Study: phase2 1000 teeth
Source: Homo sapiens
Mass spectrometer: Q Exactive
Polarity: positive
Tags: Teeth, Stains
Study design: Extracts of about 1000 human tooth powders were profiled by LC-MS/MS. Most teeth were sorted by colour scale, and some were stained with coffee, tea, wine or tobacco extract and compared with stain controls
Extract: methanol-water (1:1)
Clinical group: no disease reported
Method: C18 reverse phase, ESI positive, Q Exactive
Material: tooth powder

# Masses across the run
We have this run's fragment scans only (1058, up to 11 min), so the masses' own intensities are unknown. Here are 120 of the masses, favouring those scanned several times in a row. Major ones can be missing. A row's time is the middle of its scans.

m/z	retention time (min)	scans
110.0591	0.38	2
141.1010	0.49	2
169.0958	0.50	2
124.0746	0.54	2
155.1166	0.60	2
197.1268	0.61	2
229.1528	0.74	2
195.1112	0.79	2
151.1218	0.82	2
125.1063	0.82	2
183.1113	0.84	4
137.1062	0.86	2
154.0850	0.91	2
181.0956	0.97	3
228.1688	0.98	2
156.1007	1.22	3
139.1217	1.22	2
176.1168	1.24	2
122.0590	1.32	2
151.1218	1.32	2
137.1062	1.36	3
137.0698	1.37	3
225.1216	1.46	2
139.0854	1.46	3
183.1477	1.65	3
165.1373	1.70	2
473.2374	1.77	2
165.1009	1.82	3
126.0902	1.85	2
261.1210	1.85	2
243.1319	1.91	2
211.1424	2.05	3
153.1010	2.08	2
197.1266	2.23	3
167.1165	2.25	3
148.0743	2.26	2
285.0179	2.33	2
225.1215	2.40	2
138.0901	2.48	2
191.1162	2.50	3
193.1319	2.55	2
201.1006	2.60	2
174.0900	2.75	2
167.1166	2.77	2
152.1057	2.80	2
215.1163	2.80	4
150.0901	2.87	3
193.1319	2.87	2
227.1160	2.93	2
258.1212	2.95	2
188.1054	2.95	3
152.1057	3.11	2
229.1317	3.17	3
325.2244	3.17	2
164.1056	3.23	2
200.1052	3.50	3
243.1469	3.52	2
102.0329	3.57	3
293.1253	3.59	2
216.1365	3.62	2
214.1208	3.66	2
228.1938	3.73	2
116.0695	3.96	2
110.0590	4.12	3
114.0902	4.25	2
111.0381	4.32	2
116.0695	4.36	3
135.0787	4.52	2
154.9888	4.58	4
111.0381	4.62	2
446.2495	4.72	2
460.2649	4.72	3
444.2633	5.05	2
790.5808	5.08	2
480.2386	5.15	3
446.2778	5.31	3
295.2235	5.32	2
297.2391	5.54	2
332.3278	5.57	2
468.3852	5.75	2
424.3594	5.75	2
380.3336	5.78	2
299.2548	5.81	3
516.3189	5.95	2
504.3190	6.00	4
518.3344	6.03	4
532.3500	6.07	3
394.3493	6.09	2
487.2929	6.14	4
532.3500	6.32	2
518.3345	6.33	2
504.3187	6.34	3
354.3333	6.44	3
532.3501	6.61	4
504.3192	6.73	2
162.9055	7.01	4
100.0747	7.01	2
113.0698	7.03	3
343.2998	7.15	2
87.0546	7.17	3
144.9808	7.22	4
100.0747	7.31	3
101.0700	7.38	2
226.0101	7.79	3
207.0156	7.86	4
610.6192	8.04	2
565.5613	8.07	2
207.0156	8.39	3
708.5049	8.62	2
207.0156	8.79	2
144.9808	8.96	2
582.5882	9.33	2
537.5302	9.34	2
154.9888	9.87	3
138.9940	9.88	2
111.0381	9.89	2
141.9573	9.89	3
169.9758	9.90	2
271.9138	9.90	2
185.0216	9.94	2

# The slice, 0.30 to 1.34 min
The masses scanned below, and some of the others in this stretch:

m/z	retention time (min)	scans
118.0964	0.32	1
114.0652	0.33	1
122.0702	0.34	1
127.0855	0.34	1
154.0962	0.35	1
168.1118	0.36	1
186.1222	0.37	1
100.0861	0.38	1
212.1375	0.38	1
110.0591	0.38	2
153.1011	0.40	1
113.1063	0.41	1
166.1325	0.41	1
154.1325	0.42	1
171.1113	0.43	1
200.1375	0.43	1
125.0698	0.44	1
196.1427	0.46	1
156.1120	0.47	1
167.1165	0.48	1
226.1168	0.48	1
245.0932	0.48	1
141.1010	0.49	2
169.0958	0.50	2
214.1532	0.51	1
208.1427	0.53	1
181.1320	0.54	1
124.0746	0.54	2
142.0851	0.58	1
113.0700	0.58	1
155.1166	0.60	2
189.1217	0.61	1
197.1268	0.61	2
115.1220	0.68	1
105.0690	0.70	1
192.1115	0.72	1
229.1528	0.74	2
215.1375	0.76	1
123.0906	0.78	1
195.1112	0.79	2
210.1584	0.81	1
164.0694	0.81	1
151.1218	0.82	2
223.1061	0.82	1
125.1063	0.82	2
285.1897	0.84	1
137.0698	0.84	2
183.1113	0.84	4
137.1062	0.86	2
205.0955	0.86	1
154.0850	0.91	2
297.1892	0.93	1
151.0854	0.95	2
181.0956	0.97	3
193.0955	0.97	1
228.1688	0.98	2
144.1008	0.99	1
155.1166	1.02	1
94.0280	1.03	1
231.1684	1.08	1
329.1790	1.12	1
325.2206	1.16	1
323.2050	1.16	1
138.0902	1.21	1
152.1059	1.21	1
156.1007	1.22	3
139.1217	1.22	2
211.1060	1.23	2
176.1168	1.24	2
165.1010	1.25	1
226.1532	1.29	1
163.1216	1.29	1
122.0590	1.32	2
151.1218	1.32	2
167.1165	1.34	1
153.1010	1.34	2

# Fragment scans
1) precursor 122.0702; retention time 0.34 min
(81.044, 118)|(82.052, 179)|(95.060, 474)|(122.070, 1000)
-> C6H8N3+; most likely C6H7N3 as [M+H]+. No structure assigned.
Peak assignments: 122.070: precursor; 95.060: C5H7N2+ (HCN lost); 81.044: C4H5N2+ (C2H3N lost)
Possible structures for C6H9N3O [M+H-H2O]+ (probability): 12% 4-Amino-5-hydroxymethyl-2-methylpyrimidine, Cc1ncc(CO)c(=N)[nH]1; 88% not listed

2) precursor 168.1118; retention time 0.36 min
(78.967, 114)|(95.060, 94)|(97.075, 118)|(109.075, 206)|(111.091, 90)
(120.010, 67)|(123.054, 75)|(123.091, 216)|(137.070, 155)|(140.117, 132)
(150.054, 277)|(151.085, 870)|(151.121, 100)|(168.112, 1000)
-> Ion formula C8H14N3O+; adduct and structure open.
Peak assignments: 168.112: precursor; 151.085: C8H11N2O+ (NH3 lost); 140.117: C7H14N3+ (CO lost); 137.070: C7H9N2O+ (CH5N lost); 123.091: C7H11N2+ (CH3NO lost); 123.054: C6H7N2O+ (C2H7N lost); 111.091: C6H11N2+ (C2H3NO lost); 109.075: C6H9N2+ (C2H5NO lost); 97.075: C5H9N2+ (C3H5NO lost); 95.060: C5H7N2+ (C3H7NO lost)

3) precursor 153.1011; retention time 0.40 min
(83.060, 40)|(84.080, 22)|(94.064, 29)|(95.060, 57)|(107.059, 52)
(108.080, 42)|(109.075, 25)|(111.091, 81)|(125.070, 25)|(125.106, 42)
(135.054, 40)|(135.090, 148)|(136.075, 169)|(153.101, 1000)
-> Ion formula probably C8H13N2O+.
Peak assignments: 153.101: precursor; 136.075: C8H10NO+ (NH3 lost); 135.090: C8H11N2+ (H2O lost); 125.106: C7H13N2+ (CO lost); 125.070: C6H9N2O+ (C2H4 lost); 111.091: C6H11N2+ (C2H2O lost); 109.075: C6H9N2+ (C2H4O lost); 108.080: C7H10N+ (CH3NO lost); 107.059: C6H7N2+ (C2H6O lost); 95.060: C5H7N2+ (C3H6O lost); 94.064: C6H8N+ (C2H5NO lost); 84.080: C5H10N+ (C3H3NO lost); 83.060: C4H7N2+ (C4H6O lost)

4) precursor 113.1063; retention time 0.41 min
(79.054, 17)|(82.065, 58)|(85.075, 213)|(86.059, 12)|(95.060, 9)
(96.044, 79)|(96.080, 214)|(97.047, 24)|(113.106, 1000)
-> C6H13N2+; most likely C6H12N2 as [M+H]+. No structure assigned.
Peak assignments: 113.106: precursor; 96.080: C6H10N+ (NH3 lost); 85.075: C4H9N2+ (C2H4 lost); 82.065: C5H8N+ (CH5N lost)

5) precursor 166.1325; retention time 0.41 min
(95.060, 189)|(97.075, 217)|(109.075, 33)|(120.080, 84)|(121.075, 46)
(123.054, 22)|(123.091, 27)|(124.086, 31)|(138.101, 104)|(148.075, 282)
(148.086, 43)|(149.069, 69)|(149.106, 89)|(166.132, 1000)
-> C9H16N3+; most likely C9H15N3 as [M+H]+. No structure assigned.
Peak assignments: 166.132: precursor; 149.106: C9H13N2+ (NH3 lost); 138.101: C7H12N3+ (C2H4 lost); 124.086: C6H10N3+ (C3H6 lost); 123.091: C7H11N2+ (C2H5N lost); 121.075: C7H9N2+ (C2H7N lost); 120.080: C8H10N+ (CH6N2 lost); 109.075: C6H9N2+ (C3H7N lost); 97.075: C5H9N2+ (C4H7N lost); 95.060: C5H7N2+ (C4H9N lost)
Possible structures for C9H15N3 [M+H]+ (probability): 14% 5-[(2R,3S)-2-ethylpyrrolidin-3-yl]-1H-imidazole, CCC1NCCC1c1cnc[nH]1; 9% tetrydamine, CNc1c2c(nn1C)CCCC2; 77% not listed

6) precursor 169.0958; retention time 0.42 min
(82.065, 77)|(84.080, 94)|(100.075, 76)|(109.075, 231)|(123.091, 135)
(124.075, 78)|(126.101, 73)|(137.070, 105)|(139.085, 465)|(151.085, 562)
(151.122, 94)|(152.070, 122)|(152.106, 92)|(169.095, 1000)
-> Ion formula C8H13N2O2+; adduct and structure open.
Peak assignments: 169.095: precursor; 152.070: C8H10NO2+ (NH3 lost); 151.085: C8H11N2O+ (H2O lost); 139.085: C7H11N2O+ (CH2O lost); 137.070: C7H9N2O+ (CH4O lost); 124.075: C7H10NO+ (CH3NO lost); 123.091: C7H11N2+ (CH2O2 lost); 109.075: C6H9N2+ (C2H4O2 lost); 100.075: C5H10NO+ (C3H3NO lost); 84.080: C5H10N+ (C3H3NO2 lost); 82.065: C5H8N+ (C3H5NO2 lost)

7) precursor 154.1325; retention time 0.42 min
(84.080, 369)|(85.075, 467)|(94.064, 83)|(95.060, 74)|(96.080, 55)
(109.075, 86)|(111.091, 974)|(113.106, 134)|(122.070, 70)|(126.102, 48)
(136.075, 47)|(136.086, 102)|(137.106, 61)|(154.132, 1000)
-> Ion formula C8H16N3+; adduct and structure open.
Peak assignments: 154.132: precursor; 137.106: C8H13N2+ (NH3 lost); 126.102: C6H12N3+ (C2H4 lost); 113.106: C6H13N2+ (C2H3N lost); 111.091: C6H11N2+ (C2H5N lost); 109.075: C6H9N2+ (C2H7N lost); 96.080: C6H10N+ (C2H6N2 lost); 95.060: C5H7N2+ (C3H9N lost); 94.064: C6H8N+ (C2H8N2 lost); 85.075: C4H9N2+ (C4H7N lost); 84.080: C5H10N+ (C3H6N2 lost)

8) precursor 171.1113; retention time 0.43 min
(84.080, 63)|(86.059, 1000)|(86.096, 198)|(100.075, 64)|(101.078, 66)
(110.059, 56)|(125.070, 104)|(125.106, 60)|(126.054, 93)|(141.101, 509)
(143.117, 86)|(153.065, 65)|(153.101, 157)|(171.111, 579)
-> Ion formula C8H15N2O2+; adduct and structure open.
Peak assignments: 171.111: precursor; 153.101: C8H13N2O+ (H2O lost); 143.117: C7H15N2O+ (CO lost); 141.101: C7H13N2O+ (CH2O lost); 126.054: C6H8NO2+ (C2H7N lost); 125.106: C7H13N2+ (CH2O2 lost); 125.070: C6H9N2O+ (C2H6O lost); 110.059: C6H8NO+ (C2H7NO lost); 100.075: C5H10NO+ (C3H5NO lost); 86.096: C5H12N+ (C3H3NO2 lost); 86.059: C4H8NO+ (C4H7NO lost); 84.080: C5H10N+ (C3H5NO2 lost)

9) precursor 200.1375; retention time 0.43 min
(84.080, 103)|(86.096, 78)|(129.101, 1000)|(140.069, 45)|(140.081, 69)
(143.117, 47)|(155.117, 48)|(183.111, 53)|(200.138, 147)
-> C9H18N3O2+; most likely C9H17N3O2 as [M+H]+. No structure assigned.
Peak assignments: 200.138: precursor; 183.111: C9H15N2O2+ (NH3 lost); 155.117: C8H15N2O+ (CH3NO lost); 143.117: C7H15N2O+ (C2H3NO lost); 140.081: C6H10N3O+ (C3H8O lost); 140.069: C7H10NO2+ (C2H8N2 lost); 129.101: C6H13N2O+ (C3H5NO lost); 86.096: C5H12N+ (C4H6N2O2 lost); 84.080: C5H10N+ (C4H8N2O2 lost)

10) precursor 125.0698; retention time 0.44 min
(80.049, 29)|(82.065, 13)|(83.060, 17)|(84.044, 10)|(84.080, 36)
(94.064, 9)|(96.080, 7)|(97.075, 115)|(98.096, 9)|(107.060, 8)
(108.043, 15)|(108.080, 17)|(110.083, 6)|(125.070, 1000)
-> C6H9N2O+; most likely C6H8N2O as [M+H]+. No structure assigned.
Peak assignments: 125.070: precursor; 108.043: C6H6NO+ (NH3 lost); 107.060: C6H7N2+ (H2O lost); 97.075: C5H9N2+ (CO lost); 84.044: C4H6NO+ (C2H3N lost); 83.060: C4H7N2+ (C2H2O lost); 82.065: C5H8N+ (HNCO lost); 80.049: C5H6N+ (CH3NO lost)

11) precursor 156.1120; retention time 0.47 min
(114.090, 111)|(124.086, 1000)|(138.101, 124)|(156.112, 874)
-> C7H14N3O+; most likely C7H13N3O as [M+H]+. No structure assigned.
Peak assignments: 156.112: precursor; 138.101: C7H12N3+ (H2O lost); 124.086: C6H10N3+ (CH4O lost); 114.090: C6H12NO+ (CH2N2 lost)

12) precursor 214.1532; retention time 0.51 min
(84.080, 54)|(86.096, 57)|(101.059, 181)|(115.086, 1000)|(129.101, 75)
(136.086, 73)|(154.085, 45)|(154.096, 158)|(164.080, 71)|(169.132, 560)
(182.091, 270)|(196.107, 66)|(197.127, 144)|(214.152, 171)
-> C10H20N3O2+; most likely C10H19N3O2 as [M+H]+. No structure assigned. Likely class: Carboxylic acids and derivatives.
Peak assignments: 214.152: precursor; 197.127: C10H17N2O2+ (NH3 lost); 169.132: C9H17N2O+ (CH3NO lost); 154.096: C7H12N3O+ (C3H8O lost); 154.085: C8H12NO2+ (C2H8N2 lost); 136.086: C7H10N3+; 129.101: C6H13N2O+ (C4H7NO lost); 115.086: C5H11N2O+ (C5H9NO lost); 101.059: C5H9O2+ (C5H11N3 lost); 86.096: C5H12N+ (C5H8N2O2 lost); 84.080: C5H10N+ (C5H10N2O2 lost)

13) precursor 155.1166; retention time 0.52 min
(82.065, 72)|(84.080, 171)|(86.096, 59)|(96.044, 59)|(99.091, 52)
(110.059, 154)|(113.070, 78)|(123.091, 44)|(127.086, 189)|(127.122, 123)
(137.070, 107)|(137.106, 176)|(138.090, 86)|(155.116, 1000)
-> Ion formula C8H15N2O+; adduct and structure open.
Peak assignments: 155.116: precursor; 138.090: C8H12NO+ (NH3 lost); 137.106: C8H13N2+ (H2O lost); 127.122: C7H15N2+ (CO lost); 127.086: C6H11N2O+ (C2H4 lost); 123.091: C7H11N2+ (CH4O lost); 113.070: C5H9N2O+ (C3H6 lost); 110.059: C6H8NO+ (C2H7N lost); 99.091: C5H11N2+ (C3H4O lost); 96.044: C5H6NO+ (C3H9N lost); 86.096: C5H12N+ (C3H3NO lost); 84.080: C5H10N+ (C3H5NO lost); 82.065: C5H8N+ (C3H7NO lost)

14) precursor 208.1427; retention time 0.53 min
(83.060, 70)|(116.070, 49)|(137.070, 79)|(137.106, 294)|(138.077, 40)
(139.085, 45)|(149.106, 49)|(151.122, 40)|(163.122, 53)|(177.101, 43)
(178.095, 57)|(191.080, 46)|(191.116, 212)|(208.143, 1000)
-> Ion formula probably C11H18N3O+.
Peak assignments: 208.143: precursor; 191.116: C11H15N2O+ (NH3 lost); 178.095: C9H12N3O+ (C2H6 lost); 177.101: C10H13N2O+ (CH5N lost); 163.122: C10H15N2+ (CH3NO lost); 151.122: C9H15N2+ (C2H3NO lost); 149.106: C9H13N2+ (C2H5NO lost); 139.085: C7H11N2O+ (C4H7N lost); 138.077: C7H10N2O+•; 137.106: C8H13N2+ (C3H5NO lost); 137.070: C7H9N2O+ (C4H9N lost); 83.060: C4H7N2+ (C7H11NO lost)

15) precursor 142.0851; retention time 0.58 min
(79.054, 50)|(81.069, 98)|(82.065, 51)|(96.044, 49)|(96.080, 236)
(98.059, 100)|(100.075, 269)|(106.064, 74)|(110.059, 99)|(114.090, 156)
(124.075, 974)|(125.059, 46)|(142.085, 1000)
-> C7H12NO2+; most likely C7H11NO2 as [M+H]+. No structure assigned.
Peak assignments: 142.085: precursor; 125.059: C7H9O2+ (NH3 lost); 124.075: C7H10NO+ (H2O lost); 114.090: C6H12NO+ (CO lost); 110.059: C6H8NO+ (CH4O lost); 106.064: C7H8N+ (2 H2O lost); 100.075: C5H10NO+ (C2H2O lost); 98.059: C5H8NO+ (C2H4O lost); 96.080: C6H10N+ (CH2O2 lost); 96.044: C5H6NO+ (C2H6O lost); 82.065: C5H8N+ (C2H4O2 lost); 81.069: C6H9+ (CH3NO2 lost); 79.054: C6H7+ (CH5NO2 lost)

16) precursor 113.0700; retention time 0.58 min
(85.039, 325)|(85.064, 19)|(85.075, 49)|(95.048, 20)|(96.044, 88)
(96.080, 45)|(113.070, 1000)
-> Ion formula C5H9N2O+; adduct and structure open.
Peak assignments: 113.070: precursor; 96.044: C5H6NO+ (NH3 lost); 85.075: C4H9N2+ (CO lost); 85.039: C3H5N2O+ (C2H4 lost)

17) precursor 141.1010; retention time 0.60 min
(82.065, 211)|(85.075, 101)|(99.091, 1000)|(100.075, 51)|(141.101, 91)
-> Ion formula C7H13N2O+; adduct and structure open.
Peak assignments: 141.101: precursor; 100.075: C5H10NO+ (C2H3N lost); 99.091: C5H11N2+ (C2H2O lost); 85.075: C4H9N2+ (C3H4O lost); 82.065: C5H8N+ (C2H5NO lost)

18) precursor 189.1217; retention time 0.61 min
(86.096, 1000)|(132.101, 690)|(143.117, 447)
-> C8H17N2O3+; most likely C8H16N2O3 as [M+H]+. No structure assigned. Likely class: Carboxylic acids and derivatives.
Peak assignments: 143.117: C7H15N2O+ (CH2O2 lost); 132.101: C6H14NO2+ (C2H3NO lost); 86.096: C5H12N+ (C3H5NO3 lost)
Possible structures for C8H16N2O3 [M+H]+ (probability): 16% Gly-Ile, CCC(C)C(NC(=O)CN)C(=O)O; 12% Gly-Leu, CC(C)CC(NC(=O)CN)C(=O)O; 72% not listed

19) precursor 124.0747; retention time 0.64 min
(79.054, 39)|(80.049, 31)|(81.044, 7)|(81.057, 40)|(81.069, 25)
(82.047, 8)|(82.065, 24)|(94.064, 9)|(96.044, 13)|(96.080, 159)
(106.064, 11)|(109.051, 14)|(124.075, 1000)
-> Comes out with scan 15, and together they fit one molecule, C7H11NO2, as [M+H]+ there and [M+H-H2O]+ here. So this ion is probably C7H10NO+.
Peak assignments: 124.075: precursor; 106.064: C7H8N+ (H2O lost); 96.080: C6H10N+ (CO lost); 96.044: C5H6NO+ (C2H4 lost); 94.064: C6H8N+ (CH2O lost); 82.065: C5H8N+ (C2H2O lost); 81.069: C6H9+ (HNCO lost); 80.049: C5H6N+ (C2H4O lost); 79.054: C6H7+ (CH3NO lost)

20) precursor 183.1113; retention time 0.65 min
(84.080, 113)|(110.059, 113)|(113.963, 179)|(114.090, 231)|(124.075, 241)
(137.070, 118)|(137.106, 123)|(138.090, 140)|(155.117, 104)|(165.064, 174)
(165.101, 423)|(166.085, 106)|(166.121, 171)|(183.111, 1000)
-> Ion formula probably C9H15N2O2+.
Peak assignments: 183.111: precursor; 166.085: C9H12NO2+ (NH3 lost); 165.101: C9H13N2O+ (H2O lost); 155.117: C8H15N2O+ (CO lost); 138.090: C8H12NO+ (CH3NO lost); 137.106: C8H13N2+ (CH2O2 lost); 137.070: C7H9N2O+ (C2H6O lost); 124.075: C7H10NO+ (C2H5NO lost); 114.090: C6H12NO+ (C3H3NO lost); 110.059: C6H8NO+ (C3H7NO lost); 84.080: C5H10N+ (C4H5NO2 lost)

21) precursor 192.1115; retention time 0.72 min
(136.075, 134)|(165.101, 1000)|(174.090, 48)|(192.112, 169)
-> Ion formula C10H14N3O+; adduct and structure open.
Peak assignments: 192.112: precursor; 165.101: C9H13N2O+ (HCN lost); 136.075: C8H10NO+ (C2H4N2 lost)

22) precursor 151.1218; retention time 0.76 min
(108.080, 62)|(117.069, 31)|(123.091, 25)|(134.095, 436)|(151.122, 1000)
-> Ion formula C9H15N2+; adduct and structure open.
Peak assignments: 151.122: precursor; 134.095: C9H12N+ (NH3 lost); 123.091: C7H11N2+ (C2H4 lost); 108.080: C7H10N+ (C2H5N lost)

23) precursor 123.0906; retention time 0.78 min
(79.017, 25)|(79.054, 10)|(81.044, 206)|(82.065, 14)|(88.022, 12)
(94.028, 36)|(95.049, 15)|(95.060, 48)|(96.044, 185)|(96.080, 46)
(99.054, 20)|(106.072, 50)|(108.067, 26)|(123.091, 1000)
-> Ion formula probably C7H11N2+.
Peak assignments: 123.091: precursor; 108.067: C6H8N2+•; 96.080: C6H10N+ (HCN lost); 95.060: C5H7N2+ (C2H4 lost); 82.065: C5H8N+ (C2H3N lost); 81.044: C4H5N2+ (C3H6 lost); 79.054: C6H7+ (CH4N2 lost)

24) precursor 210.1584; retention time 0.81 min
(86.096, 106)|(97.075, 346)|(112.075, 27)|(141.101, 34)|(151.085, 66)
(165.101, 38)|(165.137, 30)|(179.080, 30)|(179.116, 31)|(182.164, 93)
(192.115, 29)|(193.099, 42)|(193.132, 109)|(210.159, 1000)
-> C11H20N3O+; most likely C11H19N3O as [M+H]+. No structure assigned.
Peak assignments: 210.159: precursor; 193.132: C11H17N2O+ (NH3 lost); 182.164: C10H20N3+ (CO lost); 179.116: C10H15N2O+ (CH5N lost); 165.137: C10H17N2+ (CH3NO lost); 165.101: C9H13N2O+ (C2H7N lost); 151.085: C8H11N2O+ (C3H9N lost); 141.101: C7H13N2O+ (C4H7N lost); 112.075: C6H10NO+ (C5H10N2 lost); 97.075: C5H9N2+ (C6H11NO lost); 86.096: C5H12N+ (C6H8N2O lost)

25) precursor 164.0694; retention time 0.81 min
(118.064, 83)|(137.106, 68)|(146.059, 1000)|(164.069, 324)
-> C9H10NO2+; most likely C9H9NO2 as [M+H]+. No structure assigned.
Peak assignments: 164.069: precursor; 146.059: C9H8NO+ (H2O lost); 118.064: C8H8N+ (CH2O2 lost)

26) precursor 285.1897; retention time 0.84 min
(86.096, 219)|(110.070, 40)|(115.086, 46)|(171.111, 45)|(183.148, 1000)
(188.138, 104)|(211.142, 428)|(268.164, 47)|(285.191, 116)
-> Tentative: Melanostatin (C13H24N4O3, [M+H]+), C1CNC(C(=O)NC(CC(C)C)C(=O)NCC(N)=O)C1, or a close isomer. Belongs to Organic acids and derivatives / Carboxylic acids and derivatives.
Peak assignments: 285.191: precursor; 268.164: C13H22N3O3+ (NH3 lost); 211.142: C11H19N2O2+ (C2H6N2O lost); 188.138: C8H18N3O2+ (C5H7NO lost); 183.148: C10H19N2O+ (C3H6N2O2 lost); 171.111: C8H15N2O2+ (C5H10N2O lost); 86.096: C5H12N+ (C8H13N3O3 lost)

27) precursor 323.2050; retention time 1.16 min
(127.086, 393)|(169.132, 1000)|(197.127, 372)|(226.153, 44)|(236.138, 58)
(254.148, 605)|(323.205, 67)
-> Ion formula probably C16H27N4O3+.
Peak assignments: 323.205: precursor; 254.148: C12H20N3O3+ (C4H7N lost); 236.138: C12H18N3O2+ (C4H9NO lost); 226.153: C11H20N3O2+ (C5H7NO lost); 197.127: C10H17N2O2+ (C6H10N2O lost); 169.132: C9H17N2O+ (C7H10N2O2 lost); 127.086: C6H11N2O+ (C10H16N2O2 lost)

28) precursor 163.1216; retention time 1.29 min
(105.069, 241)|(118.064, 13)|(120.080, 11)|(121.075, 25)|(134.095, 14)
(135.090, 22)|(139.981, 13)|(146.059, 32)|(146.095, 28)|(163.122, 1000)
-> C10H15N2+; most likely C10H14N2 as [M+H]+. No structure assigned.
Peak assignments: 163.122: precursor; 146.095: C10H12N+ (NH3 lost); 135.090: C8H11N2+ (C2H4 lost); 134.095: C9H12N+ (CH3N lost); 121.075: C7H9N2+ (C3H6 lost); 120.080: C8H10N+ (C2H5N lost); 118.064: C8H8N+ (C2H7N lost); 105.069: C8H9+ (C2H6N2 lost)

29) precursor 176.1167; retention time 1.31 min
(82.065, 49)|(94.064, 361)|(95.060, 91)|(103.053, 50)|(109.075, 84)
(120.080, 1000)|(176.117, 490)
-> Ion formula C10H14N3+; adduct and structure open.
Peak assignments: 176.117: precursor; 120.080: C8H10N+ (C2H4N2 lost); 109.075: C6H9N2+ (C4H5N lost); 103.053: C8H7+ (C2H7N3 lost); 95.060: C5H7N2+ (C5H7N lost); 94.064: C6H8N+ (C4H6N2 lost); 82.065: C5H8N+ (C5H6N2 lost)

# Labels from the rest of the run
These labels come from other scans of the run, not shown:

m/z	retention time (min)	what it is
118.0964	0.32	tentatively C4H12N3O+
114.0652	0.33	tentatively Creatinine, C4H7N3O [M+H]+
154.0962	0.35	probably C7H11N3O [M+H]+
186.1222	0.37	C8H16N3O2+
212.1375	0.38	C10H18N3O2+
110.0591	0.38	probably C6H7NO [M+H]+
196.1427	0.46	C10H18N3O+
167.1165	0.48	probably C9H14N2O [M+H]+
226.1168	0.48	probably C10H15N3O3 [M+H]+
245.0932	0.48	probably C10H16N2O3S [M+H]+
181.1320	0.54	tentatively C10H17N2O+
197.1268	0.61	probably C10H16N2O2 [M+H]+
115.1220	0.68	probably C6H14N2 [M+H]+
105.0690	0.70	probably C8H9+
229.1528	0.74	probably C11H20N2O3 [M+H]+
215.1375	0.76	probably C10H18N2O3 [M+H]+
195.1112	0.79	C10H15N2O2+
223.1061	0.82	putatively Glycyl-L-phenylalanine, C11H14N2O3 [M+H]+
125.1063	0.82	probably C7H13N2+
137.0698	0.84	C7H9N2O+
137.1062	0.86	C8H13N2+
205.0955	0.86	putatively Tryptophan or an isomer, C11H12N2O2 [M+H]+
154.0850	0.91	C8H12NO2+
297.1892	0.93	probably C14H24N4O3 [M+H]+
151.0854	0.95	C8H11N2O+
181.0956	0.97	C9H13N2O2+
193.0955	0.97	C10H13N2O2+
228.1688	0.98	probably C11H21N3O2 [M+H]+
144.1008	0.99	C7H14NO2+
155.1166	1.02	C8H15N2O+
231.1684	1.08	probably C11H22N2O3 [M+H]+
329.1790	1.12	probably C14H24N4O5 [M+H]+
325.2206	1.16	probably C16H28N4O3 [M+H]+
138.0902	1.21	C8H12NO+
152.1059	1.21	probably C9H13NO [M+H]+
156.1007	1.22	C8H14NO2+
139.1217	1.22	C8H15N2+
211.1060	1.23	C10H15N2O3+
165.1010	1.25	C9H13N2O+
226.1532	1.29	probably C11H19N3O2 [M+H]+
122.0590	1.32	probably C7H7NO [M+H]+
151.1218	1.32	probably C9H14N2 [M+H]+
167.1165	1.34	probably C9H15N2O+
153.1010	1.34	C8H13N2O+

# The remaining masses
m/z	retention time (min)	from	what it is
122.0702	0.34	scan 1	probably C6H7N3 [M+H]+
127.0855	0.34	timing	probably [M+NH4]+ of the molecule that gives 110.0591 (C6H7NO)
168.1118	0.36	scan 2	C8H14N3O+
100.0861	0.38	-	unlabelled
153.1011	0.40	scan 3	tentatively C8H13N2O+
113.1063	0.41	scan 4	probably C6H12N2 [M+H]+
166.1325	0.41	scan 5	probably C9H15N3 [M+H]+
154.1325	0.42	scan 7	C8H16N3+
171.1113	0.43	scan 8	C8H15N2O2+
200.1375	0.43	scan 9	probably C9H17N3O2 [M+H]+
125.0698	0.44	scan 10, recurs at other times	probably C6H8N2O [M+H]+ (perhaps background, or a peak's tail)
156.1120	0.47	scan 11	probably C7H13N3O [M+H]+
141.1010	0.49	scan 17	C7H13N2O+
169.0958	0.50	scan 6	C8H13N2O2+
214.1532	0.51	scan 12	probably C10H19N3O2 [M+H]+
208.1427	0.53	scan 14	tentatively C11H18N3O+
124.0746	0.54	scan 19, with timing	probably [M+H-H2O]+ of the molecule that gives 142.0851 (C7H11NO2)
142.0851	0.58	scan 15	probably C7H11NO2 [M+H]+
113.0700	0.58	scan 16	C5H9N2O+
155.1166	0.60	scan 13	C8H15N2O+
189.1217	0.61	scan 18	probably C8H16N2O3 [M+H]+
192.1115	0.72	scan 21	C10H14N3O+
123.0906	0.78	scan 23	tentatively C7H11N2+
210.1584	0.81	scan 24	probably C11H19N3O [M+H]+
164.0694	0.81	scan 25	probably C9H9NO2 [M+H]+
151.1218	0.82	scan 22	C9H15N2+
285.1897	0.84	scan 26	tentatively Melanostatin or an isomer, C13H24N4O3 [M+H]+
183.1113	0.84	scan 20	tentatively C9H15N2O2+
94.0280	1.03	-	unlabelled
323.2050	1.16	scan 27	tentatively C16H27N4O3+
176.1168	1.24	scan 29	C10H14N3+
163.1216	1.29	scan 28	probably C10H14N2 [M+H]+

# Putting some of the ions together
- At 0.38 min, 2 masses probably come from one molecule, C6H7NO: 110.0591 [M+H]+ and 127.0855 [M+NH4]+.
- At 0.58 min, 2 masses probably come from one molecule, C7H11NO2: 142.0851 [M+H]+ and 124.0746 [M+H-H2O]+.